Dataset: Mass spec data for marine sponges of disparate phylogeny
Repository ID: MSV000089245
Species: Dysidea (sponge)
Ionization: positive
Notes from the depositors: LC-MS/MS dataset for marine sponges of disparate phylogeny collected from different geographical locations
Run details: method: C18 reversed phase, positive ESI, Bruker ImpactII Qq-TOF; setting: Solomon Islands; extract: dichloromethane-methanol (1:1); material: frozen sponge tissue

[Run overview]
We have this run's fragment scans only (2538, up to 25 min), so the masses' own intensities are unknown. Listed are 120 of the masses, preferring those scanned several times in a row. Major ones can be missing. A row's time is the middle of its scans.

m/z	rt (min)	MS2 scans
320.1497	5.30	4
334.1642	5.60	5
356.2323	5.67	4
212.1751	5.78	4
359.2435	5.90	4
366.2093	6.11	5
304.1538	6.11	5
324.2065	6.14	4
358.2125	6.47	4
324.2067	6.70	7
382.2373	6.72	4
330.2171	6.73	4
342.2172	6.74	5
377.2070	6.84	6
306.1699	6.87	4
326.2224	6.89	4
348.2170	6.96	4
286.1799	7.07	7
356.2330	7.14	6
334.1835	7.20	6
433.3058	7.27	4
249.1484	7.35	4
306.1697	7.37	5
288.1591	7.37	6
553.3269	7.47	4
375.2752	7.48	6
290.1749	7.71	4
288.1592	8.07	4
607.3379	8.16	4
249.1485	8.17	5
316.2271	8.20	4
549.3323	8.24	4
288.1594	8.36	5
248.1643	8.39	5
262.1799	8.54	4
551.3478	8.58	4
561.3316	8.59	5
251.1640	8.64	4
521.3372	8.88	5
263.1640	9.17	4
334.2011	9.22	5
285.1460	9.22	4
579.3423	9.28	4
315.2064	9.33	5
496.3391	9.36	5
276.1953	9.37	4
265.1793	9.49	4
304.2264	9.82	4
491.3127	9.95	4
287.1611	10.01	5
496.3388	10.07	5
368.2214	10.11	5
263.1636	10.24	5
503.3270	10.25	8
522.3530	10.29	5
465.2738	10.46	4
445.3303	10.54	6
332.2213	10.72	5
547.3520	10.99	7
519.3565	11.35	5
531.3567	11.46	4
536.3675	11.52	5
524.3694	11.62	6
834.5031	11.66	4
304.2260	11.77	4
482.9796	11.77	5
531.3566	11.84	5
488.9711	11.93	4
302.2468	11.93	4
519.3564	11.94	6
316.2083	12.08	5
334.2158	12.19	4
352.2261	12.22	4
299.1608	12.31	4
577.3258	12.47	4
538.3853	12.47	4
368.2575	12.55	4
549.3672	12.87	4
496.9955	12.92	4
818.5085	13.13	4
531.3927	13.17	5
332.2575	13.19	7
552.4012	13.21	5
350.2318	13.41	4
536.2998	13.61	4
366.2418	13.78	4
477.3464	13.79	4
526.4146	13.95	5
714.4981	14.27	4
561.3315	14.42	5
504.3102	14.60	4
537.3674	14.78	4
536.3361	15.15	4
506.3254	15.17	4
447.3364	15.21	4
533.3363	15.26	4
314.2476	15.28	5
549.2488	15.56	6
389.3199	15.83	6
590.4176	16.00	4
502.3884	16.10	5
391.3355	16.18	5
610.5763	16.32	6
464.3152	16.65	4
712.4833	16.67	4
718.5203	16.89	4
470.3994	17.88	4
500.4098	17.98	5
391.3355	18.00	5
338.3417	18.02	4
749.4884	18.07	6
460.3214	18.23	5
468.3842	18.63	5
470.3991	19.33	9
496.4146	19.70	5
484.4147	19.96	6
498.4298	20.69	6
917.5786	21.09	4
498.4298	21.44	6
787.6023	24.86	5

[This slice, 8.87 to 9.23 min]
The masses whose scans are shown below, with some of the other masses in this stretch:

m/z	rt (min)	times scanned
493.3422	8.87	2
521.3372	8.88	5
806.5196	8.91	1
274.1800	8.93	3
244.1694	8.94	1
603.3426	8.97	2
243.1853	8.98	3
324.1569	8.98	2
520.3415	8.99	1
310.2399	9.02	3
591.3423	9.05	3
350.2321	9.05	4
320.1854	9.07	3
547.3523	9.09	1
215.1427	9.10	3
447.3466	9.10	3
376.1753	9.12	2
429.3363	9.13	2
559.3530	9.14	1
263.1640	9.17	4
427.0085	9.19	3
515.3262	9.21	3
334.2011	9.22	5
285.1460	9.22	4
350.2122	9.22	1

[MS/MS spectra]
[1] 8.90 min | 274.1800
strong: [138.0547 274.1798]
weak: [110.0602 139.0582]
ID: Tentative composition C17H24NO2+. Confidence 0.61.
Peak formulas, by exact mass:
  m/z 110.0602 C6H8NO+
  m/z 138.0547 C7H8NO2+
  m/z 274.1798 C17H24NO2+ (precursor)

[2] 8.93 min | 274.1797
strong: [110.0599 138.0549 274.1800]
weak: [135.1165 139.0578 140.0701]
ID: Tentative composition C17H24NO2+. Confidence 0.61.
Peak formulas, by exact mass:
  m/z 110.0599 C6H8NO+
  m/z 138.0549 C7H8NO2+
  m/z 140.0701 C7H10NO2+
  m/z 274.1800 C17H24NO2+ (precursor)

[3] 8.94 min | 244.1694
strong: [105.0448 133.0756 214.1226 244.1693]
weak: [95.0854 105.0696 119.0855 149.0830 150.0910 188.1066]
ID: C16H22NO+; most likely C16H21NO as [M+H]+. No structure assigned. Confidence 0.71.
Peak formulas, by exact mass:
  m/z 95.0854 C7H11+
  m/z 105.0696 C8H9+
  m/z 119.0855 C9H11+
  m/z 149.0830 C9H11NO+•
  m/z 150.0910 C9H12NO+ (C7H10 lost)
  m/z 188.1066 C12H14NO+ (C4H8 lost)
  m/z 214.1226 C14H16NO+ (C2H6 lost)
  m/z 244.1693 C16H22NO+ (precursor)

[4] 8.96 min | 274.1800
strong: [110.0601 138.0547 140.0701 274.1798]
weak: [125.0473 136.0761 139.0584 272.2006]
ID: Tentative composition C17H24NO2+. Confidence 0.61.
Peak formulas, by exact mass:
  m/z 110.0601 C6H8NO+
  m/z 136.0761 C8H10NO+
  m/z 138.0547 C7H8NO2+
  m/z 140.0701 C7H10NO2+
  m/z 274.1798 C17H24NO2+ (precursor)

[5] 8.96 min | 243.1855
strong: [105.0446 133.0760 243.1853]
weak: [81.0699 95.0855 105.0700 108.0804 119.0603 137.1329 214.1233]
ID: C16H23N2+; most likely C16H22N2 as [M+H]+. No structure assigned. Confidence 0.77.
Peak formulas, by exact mass:
  m/z 81.0699 C6H9+
  m/z 95.0855 C7H11+
  m/z 105.0446 C6H5N2+
  m/z 105.0700 C8H9+
  m/z 108.0804 C7H10N+
  m/z 119.0603 C7H7N2+
  m/z 133.0760 C8H9N2+
  m/z 137.1329 C10H17+
  m/z 243.1853 C16H23N2+ (precursor)

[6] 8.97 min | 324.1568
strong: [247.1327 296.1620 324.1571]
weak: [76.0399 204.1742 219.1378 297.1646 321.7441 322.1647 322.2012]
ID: C18H23NNaO3+; most likely C18H23NO3 as [M+Na]+. No structure assigned. This ion alone may not settle the call. Confidence 0.86.
Peak formulas, by exact mass:
  m/z 76.0399 C2H6NO2+
  m/z 204.1742 C14H22N+
  m/z 219.1378 C14H19O2+
  m/z 247.1327 C15H19O3+ (C3H4NNa lost)
  m/z 296.1620 C17H23NNaO2+ (CO lost)
  m/z 324.1571 C18H23NNaO3+ (precursor)

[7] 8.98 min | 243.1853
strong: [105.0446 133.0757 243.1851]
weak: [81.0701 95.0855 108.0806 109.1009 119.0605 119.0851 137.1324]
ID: C16H23N2+; most likely C16H22N2 as [M+H]+. No structure assigned. Confidence 0.76.
Peak formulas, by exact mass:
  m/z 81.0701 C6H9+
  m/z 95.0855 C7H11+
  m/z 105.0446 C6H5N2+
  m/z 108.0806 C7H10N+
  m/z 109.1009 C8H13+
  m/z 119.0605 C7H7N2+
  m/z 119.0851 C9H11+
  m/z 133.0757 C8H9N2+
  m/z 137.1324 C10H17+
  m/z 243.1851 C16H23N2+ (precursor)

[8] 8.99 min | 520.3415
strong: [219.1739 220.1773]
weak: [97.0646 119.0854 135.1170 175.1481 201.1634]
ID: Candidate ion formulas, none certain: C33H46NO4+, score 0.61. Under C33H46NO4+: fragment formulas: 219.1739 C15H23O+, 201.1634 C15H21+, 175.1481 C13H19+, 119.0854 C9H11+, 97.0646 C6H9O+.

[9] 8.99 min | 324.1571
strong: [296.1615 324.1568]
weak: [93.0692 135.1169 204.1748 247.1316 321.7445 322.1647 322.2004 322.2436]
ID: C18H23NNaO3+; most likely C18H23NO3 as [M+Na]+. No structure assigned. This ion alone may not settle the call. Confidence 0.85.
Peak formulas, by exact mass:
  m/z 93.0692 C7H9+
  m/z 204.1748 C14H22N+
  m/z 247.1316 C15H19O3+ (C3H4NNa lost)
  m/z 296.1615 C17H23NNaO2+ (CO lost)
  m/z 324.1568 C18H23NNaO3+ (precursor)

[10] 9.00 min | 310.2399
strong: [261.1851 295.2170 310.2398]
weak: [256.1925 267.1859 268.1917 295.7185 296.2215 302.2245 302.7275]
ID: Probably not a sample metabolite as such: calcium adduct ion, CaC15H34N4+. Confidence 0.51.

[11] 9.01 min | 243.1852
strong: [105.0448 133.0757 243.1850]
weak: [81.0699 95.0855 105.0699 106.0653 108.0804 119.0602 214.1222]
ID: C16H23N2+; most likely C16H22N2 as [M+H]+. No structure assigned. Confidence 0.77.
Peak formulas, by exact mass:
  m/z 81.0699 C6H9+
  m/z 95.0855 C7H11+
  m/z 105.0448 C6H5N2+
  m/z 105.0699 C8H9+
  m/z 106.0653 C7H8N+
  m/z 108.0804 C7H10N+
  m/z 119.0602 C7H7N2+
  m/z 133.0757 C8H9N2+
  m/z 243.1850 C16H23N2+ (precursor)

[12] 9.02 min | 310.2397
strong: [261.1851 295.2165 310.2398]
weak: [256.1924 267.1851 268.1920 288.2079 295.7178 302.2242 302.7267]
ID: Probably not a sample metabolite as such: calcium adduct ion, CaC15H34N4+. Confidence 0.51.

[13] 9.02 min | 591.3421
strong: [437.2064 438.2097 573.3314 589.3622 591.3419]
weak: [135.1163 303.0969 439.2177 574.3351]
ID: Neutral losses: H2O to 573.3314.

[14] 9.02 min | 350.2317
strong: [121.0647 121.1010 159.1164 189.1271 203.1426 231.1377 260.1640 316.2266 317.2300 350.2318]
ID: The ion is C20H32NO4+. Confidence 0.99.
Peak formulas, by exact mass:
  m/z 121.0647 C8H9O+
  m/z 159.1164 C12H15+
  m/z 189.1271 C13H17O+
  m/z 203.1426 C14H19O+
  m/z 231.1377 C15H19O2+
  m/z 260.1640 C16H22NO2+ (C4H10O2 lost)
  m/z 350.2318 C20H32NO4+ (precursor)

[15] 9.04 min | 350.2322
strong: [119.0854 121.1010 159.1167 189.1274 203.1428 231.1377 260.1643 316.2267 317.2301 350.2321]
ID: The ion is C20H32NO4+. Confidence 0.99.
Peak formulas, by exact mass:
  m/z 119.0854 C9H11+
  m/z 159.1167 C12H15+
  m/z 189.1274 C13H17O+
  m/z 203.1428 C14H19O+
  m/z 231.1377 C15H19O2+
  m/z 260.1643 C16H22NO2+ (C4H10O2 lost)
  m/z 350.2321 C20H32NO4+ (precursor)

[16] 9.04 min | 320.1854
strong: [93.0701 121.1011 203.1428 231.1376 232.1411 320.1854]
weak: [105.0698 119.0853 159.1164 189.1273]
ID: The ion is C18H26NO4+. Confidence 0.94.
Peak formulas, by exact mass:
  m/z 93.0701 C7H9+
  m/z 105.0698 C8H9+
  m/z 119.0853 C9H11+
  m/z 159.1164 C12H15+
  m/z 189.1273 C13H17O+
  m/z 203.1428 C14H19O+
  m/z 231.1376 C15H19O2+ (C3H7NO2 lost)
  m/z 320.1854 C18H26NO4+ (precursor)

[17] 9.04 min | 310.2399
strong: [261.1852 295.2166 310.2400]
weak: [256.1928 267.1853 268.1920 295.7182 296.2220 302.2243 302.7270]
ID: Probably not a sample metabolite as such: calcium adduct ion, CaC15H34N4+. Confidence 0.51.

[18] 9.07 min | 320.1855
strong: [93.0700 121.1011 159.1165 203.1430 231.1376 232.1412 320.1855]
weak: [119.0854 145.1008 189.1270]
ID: The ion is C18H26NO4+. Confidence 0.94.
Peak formulas, by exact mass:
  m/z 93.0700 C7H9+
  m/z 119.0854 C9H11+
  m/z 145.1008 C11H13+
  m/z 159.1165 C12H15+
  m/z 189.1270 C13H17O+
  m/z 203.1430 C14H19O+
  m/z 231.1376 C15H19O2+ (C3H7NO2 lost)
  m/z 320.1855 C18H26NO4+ (precursor)

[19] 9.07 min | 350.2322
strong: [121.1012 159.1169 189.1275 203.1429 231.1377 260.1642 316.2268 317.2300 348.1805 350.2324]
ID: The ion is C20H32NO4+. Confidence 0.99.
Peak formulas, by exact mass:
  m/z 159.1169 C12H15+
  m/z 189.1275 C13H17O+
  m/z 203.1429 C14H19O+
  m/z 231.1377 C15H19O2+
  m/z 260.1642 C16H22NO2+ (C4H10O2 lost)
  m/z 350.2324 C20H32NO4+ (precursor)

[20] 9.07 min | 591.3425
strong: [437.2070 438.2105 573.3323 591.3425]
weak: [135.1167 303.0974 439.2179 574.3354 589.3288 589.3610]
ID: Neutral losses: H2O to 573.3323.

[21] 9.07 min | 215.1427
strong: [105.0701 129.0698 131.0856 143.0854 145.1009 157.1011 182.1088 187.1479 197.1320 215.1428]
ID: The ion is C15H19O+. Confidence 1.00. Likely class: Prenol lipids.
Peak formulas, by exact mass:
  m/z 105.0701 C8H9+
  m/z 129.0698 C10H9+ (C5H10O lost)
  m/z 131.0856 C10H11+ (C5H8O lost)
  m/z 143.0854 C11H11+ (C4H8O lost)
  m/z 145.1009 C11H13+ (C4H6O lost)
  m/z 157.1011 C12H13+ (C3H6O lost)
  m/z 182.1088 C14H14+•
  m/z 187.1479 C14H19+ (CO lost)
  m/z 197.1320 C15H17+ (H2O lost)
  m/z 215.1428 C15H19O+ (precursor)

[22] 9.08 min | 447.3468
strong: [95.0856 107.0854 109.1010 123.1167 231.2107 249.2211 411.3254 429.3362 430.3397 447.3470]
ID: The ion is C28H47O4+. Confidence 1.00. Likely class: Steroids and steroid derivatives.
Peak formulas, by exact mass:
  m/z 95.0856 C7H11+
  m/z 107.0854 C8H11+
  m/z 109.1010 C8H13+
  m/z 123.1167 C9H15+
  m/z 231.2107 C17H27+
  m/z 249.2211 C17H29O+
  m/z 411.3254 C28H43O2+ (2 H2O lost)
  m/z 429.3362 C28H45O3+ (H2O lost)
  m/z 447.3470 C28H47O4+ (precursor)

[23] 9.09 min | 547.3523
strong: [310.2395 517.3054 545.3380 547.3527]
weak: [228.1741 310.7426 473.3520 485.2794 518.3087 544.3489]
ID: Candidate ion formulas, none certain: C34H47N2O4+, score 0.75. Under C34H47N2O4+: fragments: 517.3054 C32H41N2O4+, 485.2794 C31H37N2O3+, 473.3520 C32H45N2O+, 228.1741 C16H22N+. Neutral losses: C2H2O3 to 473.3520.

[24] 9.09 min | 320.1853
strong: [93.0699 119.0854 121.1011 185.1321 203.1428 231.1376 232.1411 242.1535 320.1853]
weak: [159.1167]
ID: The ion is C18H26NO4+. Confidence 0.94.
Peak formulas, by exact mass:
  m/z 93.0699 C7H9+
  m/z 119.0854 C9H11+
  m/z 159.1167 C12H15+
  m/z 185.1321 C14H17+
  m/z 203.1428 C14H19O+
  m/z 231.1376 C15H19O2+ (C3H7NO2 lost)
  m/z 242.1535 C16H20NO+ (C2H6O3 lost)
  m/z 320.1853 C18H26NO4+ (precursor)

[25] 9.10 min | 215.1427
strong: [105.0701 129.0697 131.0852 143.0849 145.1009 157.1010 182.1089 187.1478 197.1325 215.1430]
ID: The ion is C15H19O+. Confidence 1.00. Likely class: Prenol lipids.
Peak formulas, by exact mass:
  m/z 105.0701 C8H9+
  m/z 129.0697 C10H9+ (C5H10O lost)
  m/z 131.0852 C10H11+ (C5H8O lost)
  m/z 143.0849 C11H11+ (C4H8O lost)
  m/z 145.1009 C11H13+ (C4H6O lost)
  m/z 157.1010 C12H13+ (C3H6O lost)
  m/z 182.1089 C14H14+•
  m/z 187.1478 C14H19+ (CO lost)
  m/z 197.1325 C15H17+ (H2O lost)
  m/z 215.1430 C15H19O+ (precursor)

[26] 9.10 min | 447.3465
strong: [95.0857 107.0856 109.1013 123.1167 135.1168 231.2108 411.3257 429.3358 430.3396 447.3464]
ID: The ion is C28H47O4+. Confidence 1.00. Likely class: Steroids and steroid derivatives.
Peak formulas, by exact mass:
  m/z 95.0857 C7H11+
  m/z 107.0856 C8H11+
  m/z 109.1013 C8H13+
  m/z 123.1167 C9H15+
  m/z 231.2108 C17H27+
  m/z 411.3257 C28H43O2+ (2 H2O lost)
  m/z 429.3358 C28H45O3+ (H2O lost)
  m/z 447.3464 C28H47O4+ (precursor)

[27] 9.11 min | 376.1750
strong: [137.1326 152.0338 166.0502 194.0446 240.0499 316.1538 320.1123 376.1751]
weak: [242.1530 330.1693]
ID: The ion is C20H26NO6+. Confidence 0.99.
Peak formulas, by exact mass:
  m/z 137.1326 C10H17+
  m/z 152.0338 C7H6NO3+
  m/z 166.0502 C8H8NO3+
  m/z 194.0446 C9H8NO4+
  m/z 240.0499 C10H10NO6+
  m/z 242.1530 C16H20NO+
  m/z 316.1538 C18H22NO4+ (C2H4O2 lost)
  m/z 320.1123 C16H18NO6+ (C4H8 lost)
  m/z 330.1693 C19H24NO4+ (CH2O2 lost)
  m/z 376.1751 C20H26NO6+ (precursor)

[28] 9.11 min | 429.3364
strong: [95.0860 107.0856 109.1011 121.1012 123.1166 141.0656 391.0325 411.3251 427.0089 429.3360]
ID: The ion is C28H45O3+. Confidence 0.98.
Peak formulas, by exact mass:
  m/z 95.0860 C7H11+
  m/z 107.0856 C8H11+
  m/z 109.1011 C8H13+
  m/z 123.1166 C9H15+
  m/z 411.3251 C28H43O2+ (H2O lost)
  m/z 429.3360 C28H45O3+ (precursor)

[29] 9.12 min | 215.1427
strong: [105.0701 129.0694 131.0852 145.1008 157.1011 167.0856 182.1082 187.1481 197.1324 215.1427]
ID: The ion is C15H19O+. Confidence 1.00. Likely class: Prenol lipids.
Peak formulas, by exact mass:
  m/z 105.0701 C8H9+
  m/z 129.0694 C10H9+ (C5H10O lost)
  m/z 131.0852 C10H11+ (C5H8O lost)
  m/z 145.1008 C11H13+ (C4H6O lost)
  m/z 157.1011 C12H13+ (C3H6O lost)
  m/z 167.0856 C13H11+
  m/z 182.1082 C14H14+•
  m/z 187.1481 C14H19+ (CO lost)
  m/z 197.1324 C15H17+ (H2O lost)
  m/z 215.1427 C15H19O+ (precursor)

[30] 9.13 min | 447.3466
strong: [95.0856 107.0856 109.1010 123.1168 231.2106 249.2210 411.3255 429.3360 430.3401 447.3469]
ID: The ion is C28H47O4+. Confidence 1.00. Likely class: Steroids and steroid derivatives.
Peak formulas, by exact mass:
  m/z 95.0856 C7H11+
  m/z 107.0856 C8H11+
  m/z 109.1010 C8H13+
  m/z 123.1168 C9H15+
  m/z 231.2106 C17H27+
  m/z 249.2210 C17H29O+
  m/z 411.3255 C28H43O2+ (2 H2O lost)
  m/z 429.3360 C28H45O3+ (H2O lost)
  m/z 447.3469 C28H47O4+ (precursor)

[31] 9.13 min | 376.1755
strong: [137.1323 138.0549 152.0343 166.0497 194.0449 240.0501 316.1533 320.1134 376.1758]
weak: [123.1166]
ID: C20H26NO6+; most likely C20H25NO6 as [M+H]+. No structure assigned. Confidence 0.86.
Peak formulas, by exact mass:
  m/z 123.1166 C9H15+
  m/z 137.1323 C10H17+
  m/z 138.0549 C7H8NO2+
  m/z 152.0343 C7H6NO3+
  m/z 166.0497 C8H8NO3+
  m/z 194.0449 C9H8NO4+
  m/z 240.0501 C10H10NO6+
  m/z 316.1533 C18H22NO4+ (C2H4O2 lost)
  m/z 320.1134 C16H18NO6+ (C4H8 lost)
  m/z 376.1758 C20H26NO6+ (precursor)

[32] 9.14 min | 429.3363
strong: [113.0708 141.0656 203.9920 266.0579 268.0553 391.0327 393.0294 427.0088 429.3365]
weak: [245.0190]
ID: The ion is C28H45O3+. This scan alone may not settle the call. Much of the strong signal is not assigned to this ion.

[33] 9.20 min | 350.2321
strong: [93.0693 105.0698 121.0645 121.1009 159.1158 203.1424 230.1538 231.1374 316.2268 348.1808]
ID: The ion is C20H32NO4+. Confidence 0.99.
Peak formulas, by exact mass:
  m/z 93.0693 C7H9+
  m/z 105.0698 C8H9+
  m/z 121.0645 C8H9O+
  m/z 159.1158 C12H15+
  m/z 203.1424 C14H19O+
  m/z 230.1538 C15H20NO+
  m/z 231.1374 C15H19O2+

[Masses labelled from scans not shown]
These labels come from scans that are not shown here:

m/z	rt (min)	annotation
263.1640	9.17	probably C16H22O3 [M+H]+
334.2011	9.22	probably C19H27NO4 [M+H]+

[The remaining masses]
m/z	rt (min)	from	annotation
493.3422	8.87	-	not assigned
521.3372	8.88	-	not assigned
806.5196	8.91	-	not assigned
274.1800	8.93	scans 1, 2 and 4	tentatively C17H24NO2+
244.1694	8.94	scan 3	probably C16H21NO [M+H]+
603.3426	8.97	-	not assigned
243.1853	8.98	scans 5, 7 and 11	probably C16H22N2 [M+H]+
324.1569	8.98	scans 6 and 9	probably C18H23NO3 [M+Na]+
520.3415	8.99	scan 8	not assigned
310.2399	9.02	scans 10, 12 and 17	probably a calcium adduct ion
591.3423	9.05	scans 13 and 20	not assigned
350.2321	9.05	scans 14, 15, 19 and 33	C20H32NO4+
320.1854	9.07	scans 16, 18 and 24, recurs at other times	C18H26NO4+ (perhaps background, or a peak's tail)
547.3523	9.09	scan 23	not assigned
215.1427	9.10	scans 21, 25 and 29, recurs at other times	C15H19O+ (perhaps background, or a peak's tail)
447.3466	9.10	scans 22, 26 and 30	C28H47O4+
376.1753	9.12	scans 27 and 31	probably C20H25NO6 [M+H]+
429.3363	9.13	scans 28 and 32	C28H45O3+
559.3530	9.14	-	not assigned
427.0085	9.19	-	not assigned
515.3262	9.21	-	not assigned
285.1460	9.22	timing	probably [M+Na]+ of the molecule that gives 263.1640 (C16H22O3)
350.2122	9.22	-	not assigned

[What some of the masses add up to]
- At 9.17 min, 2 masses probably come from one molecule, C16H22O3: 263.1640 [M+H]+ and 285.1460 [M+Na]+.